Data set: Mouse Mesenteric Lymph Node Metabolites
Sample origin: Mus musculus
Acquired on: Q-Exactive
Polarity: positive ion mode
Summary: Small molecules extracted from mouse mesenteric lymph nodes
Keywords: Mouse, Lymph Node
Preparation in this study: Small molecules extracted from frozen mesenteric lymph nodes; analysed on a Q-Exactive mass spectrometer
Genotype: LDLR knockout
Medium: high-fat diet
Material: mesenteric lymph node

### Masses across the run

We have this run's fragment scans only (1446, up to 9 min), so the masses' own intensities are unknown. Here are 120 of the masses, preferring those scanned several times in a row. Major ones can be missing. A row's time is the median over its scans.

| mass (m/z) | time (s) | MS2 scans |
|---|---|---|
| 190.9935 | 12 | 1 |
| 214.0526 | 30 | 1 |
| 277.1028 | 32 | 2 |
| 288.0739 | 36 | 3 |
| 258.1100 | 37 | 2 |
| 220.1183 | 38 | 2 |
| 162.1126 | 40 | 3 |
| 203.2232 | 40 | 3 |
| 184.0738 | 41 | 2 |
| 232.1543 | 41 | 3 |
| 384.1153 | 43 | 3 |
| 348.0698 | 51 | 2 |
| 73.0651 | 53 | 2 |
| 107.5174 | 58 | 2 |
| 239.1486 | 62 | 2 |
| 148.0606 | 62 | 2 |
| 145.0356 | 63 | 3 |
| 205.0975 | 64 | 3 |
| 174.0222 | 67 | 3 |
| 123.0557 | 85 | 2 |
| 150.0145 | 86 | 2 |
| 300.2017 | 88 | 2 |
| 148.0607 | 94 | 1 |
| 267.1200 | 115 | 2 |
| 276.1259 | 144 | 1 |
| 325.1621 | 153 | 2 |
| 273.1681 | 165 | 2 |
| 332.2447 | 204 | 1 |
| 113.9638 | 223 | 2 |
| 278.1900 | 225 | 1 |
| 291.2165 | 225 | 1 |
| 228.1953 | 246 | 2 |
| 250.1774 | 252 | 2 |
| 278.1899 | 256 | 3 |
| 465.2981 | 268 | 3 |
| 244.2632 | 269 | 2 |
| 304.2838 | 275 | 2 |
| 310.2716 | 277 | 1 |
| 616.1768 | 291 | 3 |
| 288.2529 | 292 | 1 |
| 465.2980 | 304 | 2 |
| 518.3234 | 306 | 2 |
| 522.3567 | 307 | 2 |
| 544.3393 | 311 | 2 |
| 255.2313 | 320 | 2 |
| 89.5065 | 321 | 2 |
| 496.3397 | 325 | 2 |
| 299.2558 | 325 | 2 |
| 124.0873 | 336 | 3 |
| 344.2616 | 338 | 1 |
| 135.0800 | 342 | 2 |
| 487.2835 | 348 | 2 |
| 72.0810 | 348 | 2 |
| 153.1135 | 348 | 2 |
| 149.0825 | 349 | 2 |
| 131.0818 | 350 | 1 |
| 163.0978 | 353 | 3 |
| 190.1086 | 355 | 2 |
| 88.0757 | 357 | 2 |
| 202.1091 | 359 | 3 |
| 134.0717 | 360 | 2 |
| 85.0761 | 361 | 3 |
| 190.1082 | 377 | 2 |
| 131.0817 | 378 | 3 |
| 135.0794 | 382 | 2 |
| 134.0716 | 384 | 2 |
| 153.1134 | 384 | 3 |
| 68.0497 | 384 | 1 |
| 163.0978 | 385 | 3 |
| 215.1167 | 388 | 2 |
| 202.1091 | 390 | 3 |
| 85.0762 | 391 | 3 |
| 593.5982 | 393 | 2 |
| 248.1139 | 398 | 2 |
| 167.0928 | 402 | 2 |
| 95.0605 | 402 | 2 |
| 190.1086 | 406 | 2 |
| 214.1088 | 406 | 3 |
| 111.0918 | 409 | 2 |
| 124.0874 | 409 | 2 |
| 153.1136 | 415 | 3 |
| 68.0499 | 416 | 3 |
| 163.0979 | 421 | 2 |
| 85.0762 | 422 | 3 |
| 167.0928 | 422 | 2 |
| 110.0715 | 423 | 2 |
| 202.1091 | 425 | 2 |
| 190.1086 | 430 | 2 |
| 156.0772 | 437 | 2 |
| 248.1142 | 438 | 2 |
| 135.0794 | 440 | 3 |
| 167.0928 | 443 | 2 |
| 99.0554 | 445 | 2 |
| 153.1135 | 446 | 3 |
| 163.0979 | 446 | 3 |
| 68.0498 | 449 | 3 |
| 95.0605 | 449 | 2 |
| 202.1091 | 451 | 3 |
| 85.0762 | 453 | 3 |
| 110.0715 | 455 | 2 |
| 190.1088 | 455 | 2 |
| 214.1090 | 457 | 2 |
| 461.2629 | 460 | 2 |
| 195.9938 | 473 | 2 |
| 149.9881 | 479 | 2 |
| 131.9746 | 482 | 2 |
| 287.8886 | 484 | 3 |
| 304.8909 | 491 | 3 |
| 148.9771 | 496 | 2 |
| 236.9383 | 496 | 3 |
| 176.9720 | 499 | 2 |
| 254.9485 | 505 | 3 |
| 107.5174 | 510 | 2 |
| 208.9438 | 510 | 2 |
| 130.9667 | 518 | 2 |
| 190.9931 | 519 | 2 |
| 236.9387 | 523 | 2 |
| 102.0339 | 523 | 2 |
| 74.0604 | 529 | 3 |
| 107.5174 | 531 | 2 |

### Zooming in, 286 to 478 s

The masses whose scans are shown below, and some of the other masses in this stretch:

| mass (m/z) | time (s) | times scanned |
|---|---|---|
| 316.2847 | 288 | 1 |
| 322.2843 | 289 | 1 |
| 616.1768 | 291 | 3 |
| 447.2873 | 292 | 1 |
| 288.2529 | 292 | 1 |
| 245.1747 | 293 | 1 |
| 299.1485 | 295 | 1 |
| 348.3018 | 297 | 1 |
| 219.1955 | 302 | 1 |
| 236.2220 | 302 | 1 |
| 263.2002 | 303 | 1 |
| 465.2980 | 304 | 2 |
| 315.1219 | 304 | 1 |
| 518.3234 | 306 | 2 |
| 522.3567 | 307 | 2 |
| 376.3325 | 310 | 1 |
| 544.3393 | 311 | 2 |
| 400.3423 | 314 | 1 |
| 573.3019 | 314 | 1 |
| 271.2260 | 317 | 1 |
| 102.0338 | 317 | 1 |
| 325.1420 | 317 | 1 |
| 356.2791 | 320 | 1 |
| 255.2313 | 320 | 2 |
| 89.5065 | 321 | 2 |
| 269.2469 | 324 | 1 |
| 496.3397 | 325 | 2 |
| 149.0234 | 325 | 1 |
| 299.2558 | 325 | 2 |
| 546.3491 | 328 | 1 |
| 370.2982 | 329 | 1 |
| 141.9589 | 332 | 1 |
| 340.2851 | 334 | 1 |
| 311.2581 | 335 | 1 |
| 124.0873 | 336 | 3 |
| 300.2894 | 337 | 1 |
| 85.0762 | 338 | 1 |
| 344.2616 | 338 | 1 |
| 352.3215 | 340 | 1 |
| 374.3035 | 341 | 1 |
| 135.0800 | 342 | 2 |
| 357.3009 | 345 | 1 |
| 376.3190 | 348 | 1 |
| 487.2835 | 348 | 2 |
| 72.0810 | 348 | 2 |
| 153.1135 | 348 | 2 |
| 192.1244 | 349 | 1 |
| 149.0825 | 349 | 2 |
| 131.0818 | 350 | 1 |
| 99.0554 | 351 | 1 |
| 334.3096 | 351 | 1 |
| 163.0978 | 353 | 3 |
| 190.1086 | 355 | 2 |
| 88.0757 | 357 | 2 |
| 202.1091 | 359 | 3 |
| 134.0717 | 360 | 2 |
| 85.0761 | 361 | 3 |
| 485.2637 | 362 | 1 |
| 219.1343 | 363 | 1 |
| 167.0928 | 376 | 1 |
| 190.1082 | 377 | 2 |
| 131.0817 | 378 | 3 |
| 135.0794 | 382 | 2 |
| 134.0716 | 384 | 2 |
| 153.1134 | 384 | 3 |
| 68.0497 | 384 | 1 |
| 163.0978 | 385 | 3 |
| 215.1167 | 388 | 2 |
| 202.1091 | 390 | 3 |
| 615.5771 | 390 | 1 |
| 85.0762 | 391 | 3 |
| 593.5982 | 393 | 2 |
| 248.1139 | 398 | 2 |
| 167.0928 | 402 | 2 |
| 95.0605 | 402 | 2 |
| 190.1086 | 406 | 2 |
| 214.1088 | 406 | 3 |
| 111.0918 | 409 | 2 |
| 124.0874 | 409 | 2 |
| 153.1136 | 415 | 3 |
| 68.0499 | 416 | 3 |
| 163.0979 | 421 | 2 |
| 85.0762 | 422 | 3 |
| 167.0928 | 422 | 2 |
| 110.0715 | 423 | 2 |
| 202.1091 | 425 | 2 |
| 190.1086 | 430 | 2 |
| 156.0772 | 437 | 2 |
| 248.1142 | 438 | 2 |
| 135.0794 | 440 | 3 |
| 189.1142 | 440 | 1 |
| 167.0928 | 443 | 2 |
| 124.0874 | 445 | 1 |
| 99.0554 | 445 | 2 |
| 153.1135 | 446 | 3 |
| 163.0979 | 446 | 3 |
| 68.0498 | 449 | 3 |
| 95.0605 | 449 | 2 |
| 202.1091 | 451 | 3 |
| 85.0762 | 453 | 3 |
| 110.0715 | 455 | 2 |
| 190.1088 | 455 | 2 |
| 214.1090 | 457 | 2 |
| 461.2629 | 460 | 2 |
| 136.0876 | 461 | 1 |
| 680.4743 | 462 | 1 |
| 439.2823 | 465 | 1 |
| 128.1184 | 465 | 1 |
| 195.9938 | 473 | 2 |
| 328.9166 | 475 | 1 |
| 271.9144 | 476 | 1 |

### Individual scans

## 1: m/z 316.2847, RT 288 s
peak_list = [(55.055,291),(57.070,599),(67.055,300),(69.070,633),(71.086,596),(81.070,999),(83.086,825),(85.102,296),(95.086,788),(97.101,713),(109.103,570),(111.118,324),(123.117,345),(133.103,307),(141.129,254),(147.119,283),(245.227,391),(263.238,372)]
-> The ion is C18H38NO3+. Estimated probability 1.00.
Peak formulas, by exact mass: 55.055 C4H7+ | 57.070 C4H9+ | 67.055 C5H7+ | 69.070 C5H9+ | 71.086 C5H11+ | 81.070 C6H9+ | 83.086 C6H11+ | 85.102 C6H13+ | 95.086 C7H11+ | 97.101 C7H13+ | 109.103 C8H13+ | 123.117 C9H15+ | 245.227 C18H29+ | 263.238 C18H31O+

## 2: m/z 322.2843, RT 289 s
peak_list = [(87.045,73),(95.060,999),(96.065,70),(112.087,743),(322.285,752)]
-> Likely formula C19H35N3O ([M+H]+, ion C19H36N3O+). Estimated probability 0.99. Likely class: Fatty Acyls.
Peak formulas, by exact mass: 95.060 C5H7N2+ | 112.087 C5H10N3+ | 322.285 precursor
Possible structures for C19H35N3O [M+H]+ (probability): histamine-C14:0, CCCCCCCCCCCCCC(=O)NCCc1ncc[nH]1, p=17% | other, p=83%

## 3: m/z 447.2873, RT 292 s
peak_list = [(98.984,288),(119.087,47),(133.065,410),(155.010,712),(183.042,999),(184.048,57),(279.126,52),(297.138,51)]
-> The ion is C23H44O6P+. This ion alone may not settle the call. Estimated probability 0.92.
Peak formulas, by exact mass: 98.984 H4O4P+ | 119.087 C9H11+ | 133.065 C9H9O+ | 155.010 C3H8O5P+ | 183.042 C5H12O5P+

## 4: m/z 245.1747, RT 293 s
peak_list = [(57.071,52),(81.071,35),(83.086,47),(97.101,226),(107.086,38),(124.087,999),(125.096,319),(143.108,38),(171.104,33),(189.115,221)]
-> Ion formula probably C13H25O4+. This ion alone may not settle the call. Estimated probability 0.88.
Peak formulas, by exact mass: 57.071 C4H9+ | 83.086 C6H11+ | 97.101 C7H13+ | 125.096 C8H13O+

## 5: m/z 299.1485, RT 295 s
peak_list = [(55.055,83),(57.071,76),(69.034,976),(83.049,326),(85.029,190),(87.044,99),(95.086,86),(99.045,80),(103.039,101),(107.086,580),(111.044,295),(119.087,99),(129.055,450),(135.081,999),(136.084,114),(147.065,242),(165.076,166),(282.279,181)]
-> Likely formula C15H22O6 ([M+H]+, ion C15H23O6+). Estimated probability 0.97.
Peak formulas, by exact mass: 55.055 C4H7+ | 57.071 C4H9+ | 69.034 C4H5O+ | 83.049 C5H7O+ | 85.029 C4H5O2+ | 87.044 C4H7O2+ | 95.086 C7H11+ | 99.045 C5H7O2+ | 103.039 C4H7O3+ | 107.086 C8H11+ | 111.044 C6H7O2+ | 129.055 C6H9O3+ | 135.081 C9H11O+ | 147.065 C6H11O4+ | 165.076 C6H13O5+
Possible structures for C15H22O6 [M+H]+ (probability): Cc1ccc(C2OCC(O)C(C(O)C(O)CO)O2)cc1C, p=14% | Cc1ccc(C2OC(CO)C(O)C(C(O)CO)O2)cc1C, p=11% | Cc1ccc(C2OCC(O)C(C(O)C(O)CO)O2)c(C)c1, p=5% | other, p=70%

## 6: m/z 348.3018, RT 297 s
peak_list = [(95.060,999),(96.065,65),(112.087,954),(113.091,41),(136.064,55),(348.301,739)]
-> Likely formula C21H37N3O ([M+H]+, ion C21H38N3O+). Estimated probability 0.98. Likely class: Fatty Acyls.
Peak formulas, by exact mass: 95.060 C5H7N2+ | 112.087 C5H10N3+ | 348.301 precursor

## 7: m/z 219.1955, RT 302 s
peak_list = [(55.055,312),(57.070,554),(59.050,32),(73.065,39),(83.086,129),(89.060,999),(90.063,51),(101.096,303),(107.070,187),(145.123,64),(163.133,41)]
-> The ion is C12H27O3+. Estimated probability 1.00. Likely class: Organooxygen compounds.
Peak formulas, by exact mass: 55.055 C4H7+ | 57.070 C4H9+ | 83.086 C6H11+ | 101.096 C6H13O+ | 107.070 C4H11O3+ | 145.123 C8H17O2+ | 163.133 C8H19O3+

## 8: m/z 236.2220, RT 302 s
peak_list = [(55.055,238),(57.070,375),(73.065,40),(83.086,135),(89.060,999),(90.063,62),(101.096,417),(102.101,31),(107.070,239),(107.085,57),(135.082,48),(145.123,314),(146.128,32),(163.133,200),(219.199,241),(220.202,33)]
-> [M+NH4]+ of C12H26O3, probably 1-[2-(2-butoxyethoxy)ethoxy]butane, CCCCOCCOCCOCCCC. Estimated probability 0.76. Likely class: Organooxygen compounds.
Peak formulas, by exact mass: 55.055 C4H7+ | 57.070 C4H9+ (*CCCC) | 73.065 C4H9O+ (*OCCCC) | 83.086 C6H11+ | 101.096 C6H13O+ (*CCOCCCC) | 107.070 C4H11O3+ | 107.085 C8H11+ | 163.133 C8H19O3+ (*OCCOCCOCCCC)
Possible structures for C12H26O3 [M+NH4]+ (probability): 1-[2-(2-butoxyethoxy)ethoxy]butane, CCCCOCCOCCOCCCC, p=76% | other, p=24%

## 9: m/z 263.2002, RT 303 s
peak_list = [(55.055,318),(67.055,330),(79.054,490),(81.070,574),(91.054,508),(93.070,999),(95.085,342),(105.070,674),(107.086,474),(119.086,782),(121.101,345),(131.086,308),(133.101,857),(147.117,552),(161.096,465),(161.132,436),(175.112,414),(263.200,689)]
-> The ion is C17H27O2+. Estimated probability 1.00.
Peak formulas, by exact mass: 55.055 C4H7+ | 67.055 C5H7+ | 79.054 C6H7+ | 81.070 C6H9+ | 91.054 C7H7+ | 93.070 C7H9+ | 95.085 C7H11+ | 105.070 C8H9+ | 107.086 C8H11+ | 119.086 C9H11+ | 121.101 C9H13+ | 131.086 C10H11+ | 133.101 C10H13+ | 147.117 C11H15+ | 161.096 C11H13O+ | 161.132 C12H17+ | 175.112 C12H15O+ | 263.200 precursor

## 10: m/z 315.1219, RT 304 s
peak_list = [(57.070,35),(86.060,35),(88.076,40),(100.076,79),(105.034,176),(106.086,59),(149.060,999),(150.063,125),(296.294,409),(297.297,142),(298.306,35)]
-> Ion formula probably C18H19O5+. This ion alone may not settle the call. Estimated probability 0.63.
Peak formulas, by exact mass: 105.034 C7H5O+ | 149.060 C9H9O2+

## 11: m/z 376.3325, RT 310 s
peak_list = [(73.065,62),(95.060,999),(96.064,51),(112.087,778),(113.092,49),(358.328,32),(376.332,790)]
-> Likely formula C23H41N3O ([M+H]+, ion C23H42N3O+). Estimated probability 0.97. Likely class: Fatty Acyls.
Peak formulas, by exact mass: 73.065 C4H9O+ | 95.060 C5H7N2+ | 112.087 C5H10N3+ | 376.332 precursor

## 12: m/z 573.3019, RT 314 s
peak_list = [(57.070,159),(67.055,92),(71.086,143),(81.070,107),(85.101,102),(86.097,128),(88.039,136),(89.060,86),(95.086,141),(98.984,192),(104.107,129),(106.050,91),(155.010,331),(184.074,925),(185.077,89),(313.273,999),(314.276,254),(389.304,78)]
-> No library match. Formula: undetermined. Low-mass fragments fit 106.050 C3H8NO3+, 104.107 C5H14NO+, 95.086 C7H11+, 89.060 C4H9O2+, 88.039 C3H6NO2+, 86.097 C5H12N+, 85.101 C6H13+, 81.070 C6H9+, 71.086 C5H11+, 67.055 C5H7+, 57.070 C4H9+.

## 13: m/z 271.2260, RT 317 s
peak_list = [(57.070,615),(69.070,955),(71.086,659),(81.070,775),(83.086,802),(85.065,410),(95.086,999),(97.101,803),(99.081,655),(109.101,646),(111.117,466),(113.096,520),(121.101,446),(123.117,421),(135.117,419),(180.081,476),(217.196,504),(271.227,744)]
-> Level 3: related to FA 18:2;O, with -C2H2 (-26.0157 Da). Likely C16H30O3, observed as [M+H]+. Reads as C2H2 fewer. The formula is firmer than the structure.
Peak formulas, by exact mass: 57.070 C4H9+ | 69.070 C5H9+ | 71.086 C5H11+ | 81.070 C6H9+ | 83.086 C6H11+ | 85.065 C5H9O+ | 95.086 C7H11+ | 97.101 C7H13+ | 99.081 C6H11O+ | 109.101 C8H13+ | 111.117 C8H15+ | 113.096 C7H13O+ | 121.101 C9H13+ | 123.117 C9H15+ | 135.117 C10H15+ | 217.196 C16H25+ | 271.227 precursor

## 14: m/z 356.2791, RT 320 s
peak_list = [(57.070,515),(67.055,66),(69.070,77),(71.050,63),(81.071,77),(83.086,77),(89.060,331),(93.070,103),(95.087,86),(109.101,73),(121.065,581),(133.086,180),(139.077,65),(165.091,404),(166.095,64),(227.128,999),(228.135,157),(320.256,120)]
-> Likely formula C20H34O4 ([M+NH4]+, ion C20H38NO4+). Estimated probability 0.98.
Peak formulas, by exact mass: 57.070 C4H9+ | 67.055 C5H7+ | 69.070 C5H9+ | 71.050 C4H7O+ | 81.071 C6H9+ | 83.086 C6H11+ | 93.070 C7H9+ | 95.087 C7H11+ | 109.101 C8H13+ | 121.065 C8H9O+ | 165.091 C10H13O2+ | 227.128 C12H19O4+
Possible structures for C20H34O4 [M+NH4]+ (probability): CC(C)(C)CC(C)(C)c1ccc(OCCOCCOCCO)cc1, p=44% | 2-[2-[2-(2,6-ditert-butylphenoxy)ethoxy]ethoxy]ethanol, CC(C)(C)c1cccc(C(C)(C)C)c1OCCOCCOCCO, p=6% | other, p=50%

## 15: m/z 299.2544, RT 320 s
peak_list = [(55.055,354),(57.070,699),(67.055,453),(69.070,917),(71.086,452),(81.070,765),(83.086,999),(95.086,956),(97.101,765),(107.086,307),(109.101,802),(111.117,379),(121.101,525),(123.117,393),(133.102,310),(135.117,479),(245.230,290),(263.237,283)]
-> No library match. Formula: undetermined. Low-mass fragments fit 97.101 C7H13+, 95.086 C7H11+, 83.086 C6H11+, 81.070 C6H9+, 71.086 C5H11+, 69.070 C5H9+, 67.055 C5H7+, 57.070 C4H9+, 55.055 C4H7+.

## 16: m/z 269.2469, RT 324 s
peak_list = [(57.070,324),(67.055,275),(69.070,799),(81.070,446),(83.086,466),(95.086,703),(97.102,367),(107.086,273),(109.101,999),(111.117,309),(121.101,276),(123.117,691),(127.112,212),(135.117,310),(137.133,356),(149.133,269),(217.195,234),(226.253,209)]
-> Likely formula C17H32O2 ([M+H]+, ion C17H33O2+). Estimated probability 0.85.
Peak formulas, by exact mass: 57.070 C4H9+ | 67.055 C5H7+ | 69.070 C5H9+ | 81.070 C6H9+ | 83.086 C6H11+ | 95.086 C7H11+ | 97.102 C7H13+ | 107.086 C8H11+ | 109.101 C8H13+ | 111.117 C8H15+ | 121.101 C9H13+ | 123.117 C9H15+ | 127.112 C8H15O+ | 135.117 C10H15+ | 137.133 C10H17+ | 217.195 C16H25+
Possible structures for C17H32O2 [M+H]+ (probability): CC(O)CC1C(C)(O)CCC2C(C)(C)CCCC21C, p=16% | other, p=84%

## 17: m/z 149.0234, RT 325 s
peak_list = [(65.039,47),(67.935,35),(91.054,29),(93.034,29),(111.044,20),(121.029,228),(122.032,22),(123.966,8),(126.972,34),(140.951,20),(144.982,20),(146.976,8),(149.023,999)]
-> The ion is C8H5O3+. Possibly formed in the source. Estimated probability 1.00.
Peak formulas, by exact mass: 65.039 C5H5+ | 93.034 C6H5O+ | 121.029 C7H5O2+ | 149.023 precursor

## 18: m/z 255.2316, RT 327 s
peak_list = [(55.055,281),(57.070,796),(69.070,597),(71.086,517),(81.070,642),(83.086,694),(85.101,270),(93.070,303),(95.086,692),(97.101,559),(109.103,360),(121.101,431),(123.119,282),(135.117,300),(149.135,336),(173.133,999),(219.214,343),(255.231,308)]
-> The ion is C16H31O2+. Estimated probability 1.00. Likely class: Fatty Acyls.
Peak formulas, by exact mass: 55.055 C4H7+ | 57.070 C4H9+ | 69.070 C5H9+ | 71.086 C5H11+ | 81.070 C6H9+ | 83.086 C6H11+ | 85.101 C6H13+ | 93.070 C7H9+ | 95.086 C7H11+ | 97.101 C7H13+ | 121.101 C9H13+ | 135.117 C10H15+ | 255.231 precursor

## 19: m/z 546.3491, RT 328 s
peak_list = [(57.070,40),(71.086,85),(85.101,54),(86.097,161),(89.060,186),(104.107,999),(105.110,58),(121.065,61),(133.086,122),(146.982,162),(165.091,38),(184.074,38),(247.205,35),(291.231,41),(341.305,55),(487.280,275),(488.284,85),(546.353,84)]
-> Lipid LPC 18:0 (C26H54NO7P, [M+Na]+), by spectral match. (lysophosphatidylcholine).
Peak formulas, by exact mass: 57.070 C4H9+ | 71.086 C5H11+ | 85.101 C6H13+ | 86.097 C5H12N+ | 104.107 C5H14NO+ | 146.982 C2H5NaO4P+ | 341.305 C21H41O3+ | 487.280 C23H45NaO7P+ | 546.353 precursor

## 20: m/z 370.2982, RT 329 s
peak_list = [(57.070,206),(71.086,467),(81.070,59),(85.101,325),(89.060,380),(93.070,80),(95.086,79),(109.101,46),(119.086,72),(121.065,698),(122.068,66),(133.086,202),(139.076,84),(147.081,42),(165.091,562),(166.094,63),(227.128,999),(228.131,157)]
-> Likely formula C21H36O4 ([M+NH4]+, ion C21H40NO4+). Estimated probability 0.96. Likely class: Phenol ethers.
Peak formulas, by exact mass: 57.070 C4H9+ | 71.086 C5H11+ | 81.070 C6H9+ | 85.101 C6H13+ | 93.070 C7H9+ | 95.086 C7H11+ | 109.101 C8H13+ | 119.086 C9H11+ | 121.065 C8H9O+ | 139.076 C8H11O2+ | 147.081 C10H11O+ | 165.091 C10H13O2+ | 227.128 C12H19O4+

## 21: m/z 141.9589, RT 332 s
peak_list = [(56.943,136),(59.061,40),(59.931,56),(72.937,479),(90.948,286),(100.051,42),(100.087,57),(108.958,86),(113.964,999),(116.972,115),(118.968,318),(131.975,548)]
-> Likely inorganic or metal-containing ion. Estimated probability 0.80.

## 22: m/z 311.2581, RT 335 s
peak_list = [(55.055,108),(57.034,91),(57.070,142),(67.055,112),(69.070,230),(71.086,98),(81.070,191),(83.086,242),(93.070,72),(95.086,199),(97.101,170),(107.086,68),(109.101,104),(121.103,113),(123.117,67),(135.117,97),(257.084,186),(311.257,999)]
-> The ion is C19H35O3+. Estimated probability 1.00. Likely class: Glycerolipids.
Peak formulas, by exact mass: 55.055 C4H7+ | 57.034 C3H5O+ | 57.070 C4H9+ | 67.055 C5H7+ | 69.070 C5H9+ | 71.086 C5H11+ | 81.070 C6H9+ | 83.086 C6H11+ | 93.070 C7H9+ | 95.086 C7H11+ | 97.101 C7H13+ | 107.086 C8H11+ | 109.101 C8H13+ | 123.117 C9H15+ | 135.117 C10H15+ | 311.257 precursor

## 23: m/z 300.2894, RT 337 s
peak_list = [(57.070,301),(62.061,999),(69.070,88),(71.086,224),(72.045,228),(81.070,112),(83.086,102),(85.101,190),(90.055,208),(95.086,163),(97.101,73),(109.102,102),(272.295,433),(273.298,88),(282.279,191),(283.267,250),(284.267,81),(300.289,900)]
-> [M+H]+ of NAE 16:0, C18H37NO2 (rule-based lipid annotation).
Peak formulas, by exact mass: 57.070 C4H9+ | 62.061 C2H8NO+ | 69.070 C5H9+ | 71.086 C5H11+ | 72.045 C3H6NO+ | 81.070 C6H9+ | 83.086 C6H11+ | 85.101 C6H13+ | 90.055 C3H8NO2+ | 95.086 C7H11+ | 97.101 C7H13+ | 109.102 C8H13+ | 272.295 C17H38NO+ | 282.279 C18H36NO+ | 300.289 precursor

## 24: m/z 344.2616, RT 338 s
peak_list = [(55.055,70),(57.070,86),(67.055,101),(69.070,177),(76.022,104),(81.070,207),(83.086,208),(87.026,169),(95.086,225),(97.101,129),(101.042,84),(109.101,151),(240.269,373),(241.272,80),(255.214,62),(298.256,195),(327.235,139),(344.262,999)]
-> Likely formula C19H37NO2S ([M+H]+, ion C19H38NO2S+). Estimated probability 0.97. Likely class: Carboxylic acids and derivatives.
Peak formulas, by exact mass: 55.055 C4H7+ | 57.070 C4H9+ | 67.055 C5H7+ | 69.070 C5H9+ | 76.022 C2H6NS+ | 81.070 C6H9+ | 83.086 C6H11+ | 87.026 C4H7S+ | 95.086 C7H11+ | 97.101 C7H13+ | 101.042 C5H9S+ | 109.101 C8H13+ | 240.269 C16H34N+ | 255.214 C16H31S+ | 298.256 C18H36NS+ | 327.235 C19H35O2S+ | 344.262 precursor
Possible structures for C19H37NO2S [M+H]+ (probability): CCCCCCCCCCCCCCCC1NC(C(=O)O)CS1 (in silico), p=21% | other, p=79%

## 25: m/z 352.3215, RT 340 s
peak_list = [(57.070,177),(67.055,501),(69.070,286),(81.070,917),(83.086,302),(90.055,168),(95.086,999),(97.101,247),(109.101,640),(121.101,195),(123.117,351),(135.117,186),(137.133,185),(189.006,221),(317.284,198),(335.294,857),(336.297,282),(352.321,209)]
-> Likely formula C22H38O2 ([M+NH4]+, ion C22H42NO2+). Estimated probability 0.90. Likely class: Fatty Acyls.
Peak formulas, by exact mass: 57.070 C4H9+ | 67.055 C5H7+ | 69.070 C5H9+ | 81.070 C6H9+ | 83.086 C6H11+ | 95.086 C7H11+ | 97.101 C7H13+ | 109.101 C8H13+ | 121.101 C9H13+ | 123.117 C9H15+ | 135.117 C10H15+ | 137.133 C10H17+ | 317.284 C22H37O+ | 335.294 C22H39O2+ | 352.321 precursor

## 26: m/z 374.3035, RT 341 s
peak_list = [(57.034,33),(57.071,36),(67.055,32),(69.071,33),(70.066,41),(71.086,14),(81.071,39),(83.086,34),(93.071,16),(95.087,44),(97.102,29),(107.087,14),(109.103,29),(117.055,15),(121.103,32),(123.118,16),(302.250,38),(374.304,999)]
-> The ion is C22H41NNaO2+. This ion alone may not settle the call. Estimated probability 0.93.
Peak formulas, by exact mass: 57.034 C3H5O+ | 57.071 C4H9+ | 67.055 C5H7+ | 69.071 C5H9+ | 70.066 C4H8N+ | 71.086 C5H11+ | 81.071 C6H9+ | 83.086 C6H11+ | 93.071 C7H9+ | 95.087 C7H11+ | 97.102 C7H13+ | 107.087 C8H11+ | 374.304 precursor

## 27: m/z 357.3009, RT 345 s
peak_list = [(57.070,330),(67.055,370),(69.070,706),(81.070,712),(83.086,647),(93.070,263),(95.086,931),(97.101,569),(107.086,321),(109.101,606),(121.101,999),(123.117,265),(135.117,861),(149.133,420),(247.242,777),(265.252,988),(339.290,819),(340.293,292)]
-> [M+H]+ of MG 18:1, C21H40O4; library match, given at the level the spectrum supports. Class: monoacylglycerol.
Peak formulas, by exact mass: 57.070 C4H9+ | 67.055 C5H7+ | 69.070 C5H9+ | 81.070 C6H9+ | 83.086 C6H11+ | 93.070 C7H9+ | 95.086 C7H11+ | 97.101 C7H13+ | 107.086 C8H11+ | 109.101 C8H13+ | 121.101 C9H13+ | 123.117 C9H15+ | 135.117 C10H15+ | 149.133 C11H17+ | 247.242 C18H31+ | 265.252 C18H33O+ | 339.290 C21H39O3+

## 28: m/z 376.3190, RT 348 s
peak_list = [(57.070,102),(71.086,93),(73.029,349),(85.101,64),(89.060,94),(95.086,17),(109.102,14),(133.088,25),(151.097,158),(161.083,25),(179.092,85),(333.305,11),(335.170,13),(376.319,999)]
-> The ion is C22H43NNaO2+. This ion alone may not settle the call. Estimated probability 0.95.
Peak formulas, by exact mass: 57.070 C4H9+ | 71.086 C5H11+ | 73.029 C3H5O2+ | 85.101 C6H13+ | 95.086 C7H11+ | 109.102 C8H13+ | 376.319 precursor

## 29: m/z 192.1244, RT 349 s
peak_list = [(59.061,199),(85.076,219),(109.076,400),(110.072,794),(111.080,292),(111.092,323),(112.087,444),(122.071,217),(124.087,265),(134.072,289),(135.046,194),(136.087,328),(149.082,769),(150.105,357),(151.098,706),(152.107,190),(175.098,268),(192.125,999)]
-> The ion is C9H14N5+. Estimated probability 0.96.
Peak formulas, by exact mass: 59.061 C2H7N2+ | 85.076 C4H9N2+ | 109.076 C6H9N2+ | 110.072 C5H8N3+ | 111.092 C6H11N2+ | 112.087 C5H10N3+ | 122.071 C6H8N3+ | 124.087 C6H10N3+ | 134.072 C7H8N3+ | 136.087 C7H10N3+ | 149.082 C7H9N4+ | 151.098 C7H11N4+ | 175.098 C9H11N4+ | 192.125 precursor

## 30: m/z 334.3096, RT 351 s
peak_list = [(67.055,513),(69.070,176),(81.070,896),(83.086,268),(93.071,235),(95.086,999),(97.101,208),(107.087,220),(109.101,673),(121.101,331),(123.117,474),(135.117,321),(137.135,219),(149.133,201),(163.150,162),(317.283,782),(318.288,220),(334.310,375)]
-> The ion is C22H40NO+. Estimated probability 1.00. Likely class: Fatty Acyls.
Peak formulas, by exact mass: 67.055 C5H7+ | 69.070 C5H9+ | 81.070 C6H9+ | 83.086 C6H11+ | 93.071 C7H9+ | 95.086 C7H11+ | 97.101 C7H13+ | 107.087 C8H11+ | 109.101 C8H13+ | 121.101 C9H13+ | 123.117 C9H15+ | 135.117 C10H15+ | 149.133 C11H17+ | 317.283 C22H37O+ | 334.310 precursor

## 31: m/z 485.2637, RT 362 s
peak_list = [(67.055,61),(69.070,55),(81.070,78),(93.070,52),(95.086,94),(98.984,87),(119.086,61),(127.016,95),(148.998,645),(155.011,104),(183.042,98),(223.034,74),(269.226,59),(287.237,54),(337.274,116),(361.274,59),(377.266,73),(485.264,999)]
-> Tentatively CCCCCC=CCC=CCCCCCCCC(=O)OCC(O)COP(=O)(O)OCC or a related isomer (C23H43O7P, [M+Na]+). Estimated probability 0.56. Likely class: Glycerophospholipids.
Peak formulas, by exact mass: 67.055 C5H7+ | 69.070 C5H9+ | 81.070 C6H9+ | 93.070 C7H9+ | 95.086 C7H11+ | 119.086 C9H11+ | 148.998 C2H7NaO4P+ | 223.034 C5H13NaO6P+ | 361.274 C21H38NaO3+ | 377.266 C21H38NaO4+ | 485.264 precursor

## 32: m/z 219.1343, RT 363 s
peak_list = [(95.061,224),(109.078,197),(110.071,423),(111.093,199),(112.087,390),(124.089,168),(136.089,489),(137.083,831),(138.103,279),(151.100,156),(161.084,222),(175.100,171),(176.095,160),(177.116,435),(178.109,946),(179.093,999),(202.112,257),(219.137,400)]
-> Ion formula probably C10H15N6+. This ion alone may not settle the call. Estimated probability 0.71.
Peak formulas, by exact mass: 95.061 C5H7N2+ | 110.071 C5H8N3+ | 111.093 C6H11N2+ | 112.087 C5H10N3+ | 137.083 C6H9N4+ | 138.103 C7H12N3+ | 178.109 C8H12N5+ | 219.137 precursor

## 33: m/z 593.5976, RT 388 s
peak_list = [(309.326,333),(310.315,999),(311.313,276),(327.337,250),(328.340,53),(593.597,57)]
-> Ion formula probably C38H77N2O2+. This spectrum alone may not be enough to confirm it. Much of the strong signal is not assigned to this ion.

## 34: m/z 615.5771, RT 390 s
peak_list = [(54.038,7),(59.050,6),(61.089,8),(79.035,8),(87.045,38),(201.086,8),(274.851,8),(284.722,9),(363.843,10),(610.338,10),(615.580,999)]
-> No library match. Formula: undetermined. Low-mass fragments fit 87.045 C4H7O2+, 59.050 C3H7O+.

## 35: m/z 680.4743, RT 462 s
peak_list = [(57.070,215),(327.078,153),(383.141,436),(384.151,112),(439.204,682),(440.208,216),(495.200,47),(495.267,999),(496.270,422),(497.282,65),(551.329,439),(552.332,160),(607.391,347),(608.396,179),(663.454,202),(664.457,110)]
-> [M+NH4]+ of C42H63O4P, probably Tris(2,4-di-tert-butylphenyl)phosphate, CC(C)(C)c1ccc(OP(=O)(Oc2ccc(C(C)(C)C)cc2C(C)(C)C)Oc2ccc(C(C)(C)C)cc2C(C)(C)C)c(C(C)(C)C)c1. Estimated probability 0.86. Likely class: Organic phosphoric acids and derivatives.
Peak formulas, by exact mass: 57.070 C4H9+ (*C(C)(C)C) | 327.078 C18H16O4P+ | 383.141 C22H24O4P+ | 384.151 C22H25O4P+• | 439.204 C26H32O4P+ | 495.267 C30H40O4P+ | 497.282 C30H42O4P+ | 551.329 C34H48O4P+ | 607.391 C38H56O4P+ | 608.396 C38H57O4P+• | 663.454 C42H64O4P+ | 664.457 C42H65O4P+•
Possible structures for C42H63O4P [M+NH4]+ (probability): Tris(2,4-di-tert-butylphenyl)phosphate, CC(C)(C)c1ccc(OP(=O)(Oc2ccc(C(C)(C)C)cc2C(C)(C)C)Oc2ccc(C(C)(C)C)cc2C(C)(C)C)c(C(C)(C)C)c1, p=86% | other, p=14%

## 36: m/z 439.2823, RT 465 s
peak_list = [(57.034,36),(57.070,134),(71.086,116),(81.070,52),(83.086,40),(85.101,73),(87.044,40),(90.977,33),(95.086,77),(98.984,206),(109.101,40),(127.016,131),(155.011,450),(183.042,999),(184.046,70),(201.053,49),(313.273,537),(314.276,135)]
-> Tentatively CCCCCCCCCCCCCCCC(=O)OCC(O)COP(=O)(O)OCC or a related isomer (C21H43O7P, [M+H]+). Estimated probability 0.66. Likely class: Glycerophospholipids.
Peak formulas, by exact mass: 57.070 C4H9+ | 71.086 C5H11+ | 81.070 C6H9+ | 85.101 C6H13+ | 95.086 C7H11+ | 98.984 H4O4P+ | 109.101 C8H13+ | 127.016 C2H8O4P+ | 155.011 C3H8O5P+ | 183.042 C5H12O5P+ | 201.053 C5H14O6P+ | 313.273 C19H37O3+

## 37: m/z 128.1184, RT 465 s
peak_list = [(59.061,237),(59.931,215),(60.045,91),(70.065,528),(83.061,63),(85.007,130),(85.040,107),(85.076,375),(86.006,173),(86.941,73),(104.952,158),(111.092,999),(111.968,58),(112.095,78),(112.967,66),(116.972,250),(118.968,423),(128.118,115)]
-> Likely formula C6H13N3 ([M+H]+, ion C6H14N3+). Estimated probability 0.76.
Peak formulas, by exact mass: 59.061 C2H7N2+ | 70.065 C4H8N+ | 83.061 C4H7N2+ | 85.076 C4H9N2+ | 111.092 C6H11N2+ | 128.118 precursor

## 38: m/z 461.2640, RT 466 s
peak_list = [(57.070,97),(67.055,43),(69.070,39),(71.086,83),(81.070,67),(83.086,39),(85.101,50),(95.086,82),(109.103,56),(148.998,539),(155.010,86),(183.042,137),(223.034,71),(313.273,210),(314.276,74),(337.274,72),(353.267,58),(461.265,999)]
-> Appears at about the same time as scan 36, and the two masses fit one molecule, C21H43O7P, as [M+H]+ there and [M+Na]+ here. That would make the ion C21H43NaO7P+.
Peak formulas, by exact mass: 57.070 C4H9+ | 67.055 C5H7+ | 69.070 C5H9+ | 71.086 C5H11+ | 81.070 C6H9+ | 83.086 C6H11+ | 85.101 C6H13+ | 95.086 C7H11+ | 148.998 C2H7NaO4P+ | 223.034 C5H13NaO6P+ | 313.273 C19H37O3+ | 337.274 C19H38NaO3+ | 461.265 precursor
Possible structures for C21H43O7P [M+Na]+ (probability): CCCCCCCCCCCCCCCC(=O)OCC(O)COP(=O)(O)OCC, p=54% | CCCCCCCCCCCCCCCC(=O)OCC(O)COP(=O)(OC)OC, p=24% | other, p=22%

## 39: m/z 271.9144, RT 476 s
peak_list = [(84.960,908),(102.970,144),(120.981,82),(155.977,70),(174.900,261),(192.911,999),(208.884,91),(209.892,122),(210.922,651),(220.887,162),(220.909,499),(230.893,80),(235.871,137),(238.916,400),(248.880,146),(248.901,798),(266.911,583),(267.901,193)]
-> Likely inorganic or metal-containing ion. Estimated probability 0.80.

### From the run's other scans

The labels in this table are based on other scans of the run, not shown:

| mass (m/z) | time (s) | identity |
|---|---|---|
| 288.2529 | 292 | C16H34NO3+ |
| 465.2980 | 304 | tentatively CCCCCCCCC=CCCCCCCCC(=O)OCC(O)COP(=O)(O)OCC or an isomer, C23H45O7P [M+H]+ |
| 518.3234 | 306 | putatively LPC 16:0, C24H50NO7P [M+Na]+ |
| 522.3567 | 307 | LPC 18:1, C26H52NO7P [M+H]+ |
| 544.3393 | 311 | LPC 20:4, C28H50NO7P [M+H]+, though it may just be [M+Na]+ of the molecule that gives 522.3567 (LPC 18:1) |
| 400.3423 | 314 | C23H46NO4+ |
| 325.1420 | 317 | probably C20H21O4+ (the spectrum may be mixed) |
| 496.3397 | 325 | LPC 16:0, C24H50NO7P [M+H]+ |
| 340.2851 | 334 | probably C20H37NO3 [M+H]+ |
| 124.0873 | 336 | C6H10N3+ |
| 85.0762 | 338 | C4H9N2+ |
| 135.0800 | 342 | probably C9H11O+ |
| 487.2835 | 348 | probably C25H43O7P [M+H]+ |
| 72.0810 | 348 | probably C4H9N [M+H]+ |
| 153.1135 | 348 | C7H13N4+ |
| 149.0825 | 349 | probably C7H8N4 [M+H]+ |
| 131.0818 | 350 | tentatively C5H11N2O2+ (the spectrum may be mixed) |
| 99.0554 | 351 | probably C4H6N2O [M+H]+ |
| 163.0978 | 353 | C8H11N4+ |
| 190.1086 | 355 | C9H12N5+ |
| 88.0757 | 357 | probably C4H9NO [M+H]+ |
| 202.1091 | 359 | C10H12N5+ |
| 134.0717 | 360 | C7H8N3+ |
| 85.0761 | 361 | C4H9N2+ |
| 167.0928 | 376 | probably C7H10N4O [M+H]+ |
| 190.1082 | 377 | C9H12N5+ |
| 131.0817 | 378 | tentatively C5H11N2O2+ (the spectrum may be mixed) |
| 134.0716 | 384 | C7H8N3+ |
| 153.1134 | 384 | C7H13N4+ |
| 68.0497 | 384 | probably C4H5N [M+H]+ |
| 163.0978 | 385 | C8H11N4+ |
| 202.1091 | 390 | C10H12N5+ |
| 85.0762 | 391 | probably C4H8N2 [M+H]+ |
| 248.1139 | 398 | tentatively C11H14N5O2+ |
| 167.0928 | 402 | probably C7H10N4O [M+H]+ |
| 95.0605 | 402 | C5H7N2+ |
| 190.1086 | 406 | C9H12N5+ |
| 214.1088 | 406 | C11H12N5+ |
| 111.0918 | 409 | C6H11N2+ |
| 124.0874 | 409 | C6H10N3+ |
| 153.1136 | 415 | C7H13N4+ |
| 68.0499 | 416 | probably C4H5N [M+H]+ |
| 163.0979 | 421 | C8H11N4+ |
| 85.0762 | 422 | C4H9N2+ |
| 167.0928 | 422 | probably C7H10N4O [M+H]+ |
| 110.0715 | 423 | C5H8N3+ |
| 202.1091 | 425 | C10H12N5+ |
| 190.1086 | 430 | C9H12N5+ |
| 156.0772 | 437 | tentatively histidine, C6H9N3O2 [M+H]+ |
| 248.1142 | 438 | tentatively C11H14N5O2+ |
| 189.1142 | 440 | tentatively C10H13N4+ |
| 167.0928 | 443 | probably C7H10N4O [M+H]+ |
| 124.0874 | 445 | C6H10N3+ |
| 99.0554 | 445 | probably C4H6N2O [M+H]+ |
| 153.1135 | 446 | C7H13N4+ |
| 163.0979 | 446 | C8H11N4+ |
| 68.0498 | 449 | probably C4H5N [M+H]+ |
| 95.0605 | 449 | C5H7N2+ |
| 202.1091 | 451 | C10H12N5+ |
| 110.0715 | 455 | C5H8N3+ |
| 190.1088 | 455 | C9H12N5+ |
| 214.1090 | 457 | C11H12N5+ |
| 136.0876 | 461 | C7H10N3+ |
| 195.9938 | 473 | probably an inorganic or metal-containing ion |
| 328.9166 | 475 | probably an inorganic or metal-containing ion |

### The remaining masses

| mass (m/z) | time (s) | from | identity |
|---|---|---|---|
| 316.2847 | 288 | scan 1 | C18H38NO3+ |
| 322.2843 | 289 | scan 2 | probably C19H35N3O [M+H]+ |
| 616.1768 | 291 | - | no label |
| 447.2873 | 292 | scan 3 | probably C23H44O6P+ |
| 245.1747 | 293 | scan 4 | tentatively C13H25O4+ |
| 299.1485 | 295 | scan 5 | probably C15H22O6 [M+H]+ |
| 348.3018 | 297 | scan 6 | probably C21H37N3O [M+H]+ |
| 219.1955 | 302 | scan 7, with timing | probably [M+H]+ of the molecule that gives 236.2220 (likely 1-[2-(2-butoxyethoxy)ethoxy]butane), usually a lab contaminant |
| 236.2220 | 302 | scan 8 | likely 1-[2-(2-butoxyethoxy)ethoxy]butane, C12H26O3 [M+NH4]+, usually a lab contaminant |
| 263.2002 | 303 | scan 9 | C17H27O2+ |
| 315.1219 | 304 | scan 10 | tentatively C18H19O5+ |
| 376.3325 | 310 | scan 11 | probably C23H41N3O [M+H]+ |
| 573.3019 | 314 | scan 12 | no label |
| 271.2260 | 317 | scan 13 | probably C16H30O3 [M+H]+ |
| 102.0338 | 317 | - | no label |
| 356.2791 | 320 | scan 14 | probably C20H34O4 [M+NH4]+ |
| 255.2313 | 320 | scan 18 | C16H31O2+ |
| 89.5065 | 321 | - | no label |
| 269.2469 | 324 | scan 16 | probably C17H32O2 [M+H]+ |
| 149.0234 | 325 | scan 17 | C8H5O3+ |
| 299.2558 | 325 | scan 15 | no label |
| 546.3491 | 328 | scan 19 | putatively LPC 18:0, C26H54NO7P [M+Na]+ |
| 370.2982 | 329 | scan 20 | probably C21H36O4 [M+NH4]+ |
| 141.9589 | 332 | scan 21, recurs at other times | probably an inorganic or metal-containing ion (perhaps background, or a peak's tail) |
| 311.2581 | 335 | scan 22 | C19H35O3+ |
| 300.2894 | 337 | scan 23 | NAE 16:0, C18H37NO2 [M+H]+ |
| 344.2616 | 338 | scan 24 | probably C19H37NO2S [M+H]+ |
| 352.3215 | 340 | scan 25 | probably C22H38O2 [M+NH4]+ |
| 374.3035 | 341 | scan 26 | probably C22H41NNaO2+ |
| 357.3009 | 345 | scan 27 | putatively MG 18:1, C21H40O4 [M+H]+ |
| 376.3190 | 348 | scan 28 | probably C22H43NNaO2+ |
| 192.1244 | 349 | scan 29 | C9H14N5+ |
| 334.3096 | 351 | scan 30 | C22H40NO+ |
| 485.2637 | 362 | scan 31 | tentatively CCCCCC=CCC=CCCCCCCCC(=O)OCC(O)COP(=O)(O)OCC or an isomer, C23H43O7P [M+Na]+ |
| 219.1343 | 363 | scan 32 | tentatively C10H15N6+ |
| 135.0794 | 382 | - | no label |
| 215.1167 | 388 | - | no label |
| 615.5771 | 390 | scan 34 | no label |
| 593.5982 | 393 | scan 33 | tentatively C38H77N2O2+ (the spectrum may be mixed) |
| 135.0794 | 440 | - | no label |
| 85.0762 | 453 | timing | probably [M+NH4]+ of the molecule that gives 68.0498 (C4H5N) |
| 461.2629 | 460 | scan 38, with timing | probably [M+Na]+ of the molecule that gives 439.2823 (tentatively CCCCCCCCCCCCCCCC(=O)OCC(O)COP(=O)(O)OCC or an isomer) |
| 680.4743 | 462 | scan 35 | likely Tris(2,4-di-tert-butylphenyl)phosphate, C42H63O4P [M+NH4]+, usually a lab contaminant |
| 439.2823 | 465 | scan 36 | tentatively CCCCCCCCCCCCCCCC(=O)OCC(O)COP(=O)(O)OCC or an isomer, C21H43O7P [M+H]+ |
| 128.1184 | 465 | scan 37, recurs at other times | probably C6H13N3 [M+H]+ (perhaps background, or a peak's tail) |
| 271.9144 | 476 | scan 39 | probably an inorganic or metal-containing ion |

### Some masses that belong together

- At 302 s, 2 masses probably come from one molecule, likely 1-[2-(2-butoxyethoxy)ethoxy]butane (C12H26O3), usually a lab contaminant: 236.2220 [M+NH4]+ and 219.1955 [M+H]+.
- At 449 s, 2 masses probably come from one molecule, C4H5N: 68.0498 [M+H]+ and 85.0762 [M+NH4]+.
- At 465 s, 2 masses probably come from one molecule, tentatively CCCCCCCCCCCCCCCC(=O)OCC(O)COP(=O)(O)OCC or an isomer (C21H43O7P): 439.2823 [M+H]+ and 461.2629 [M+Na]+.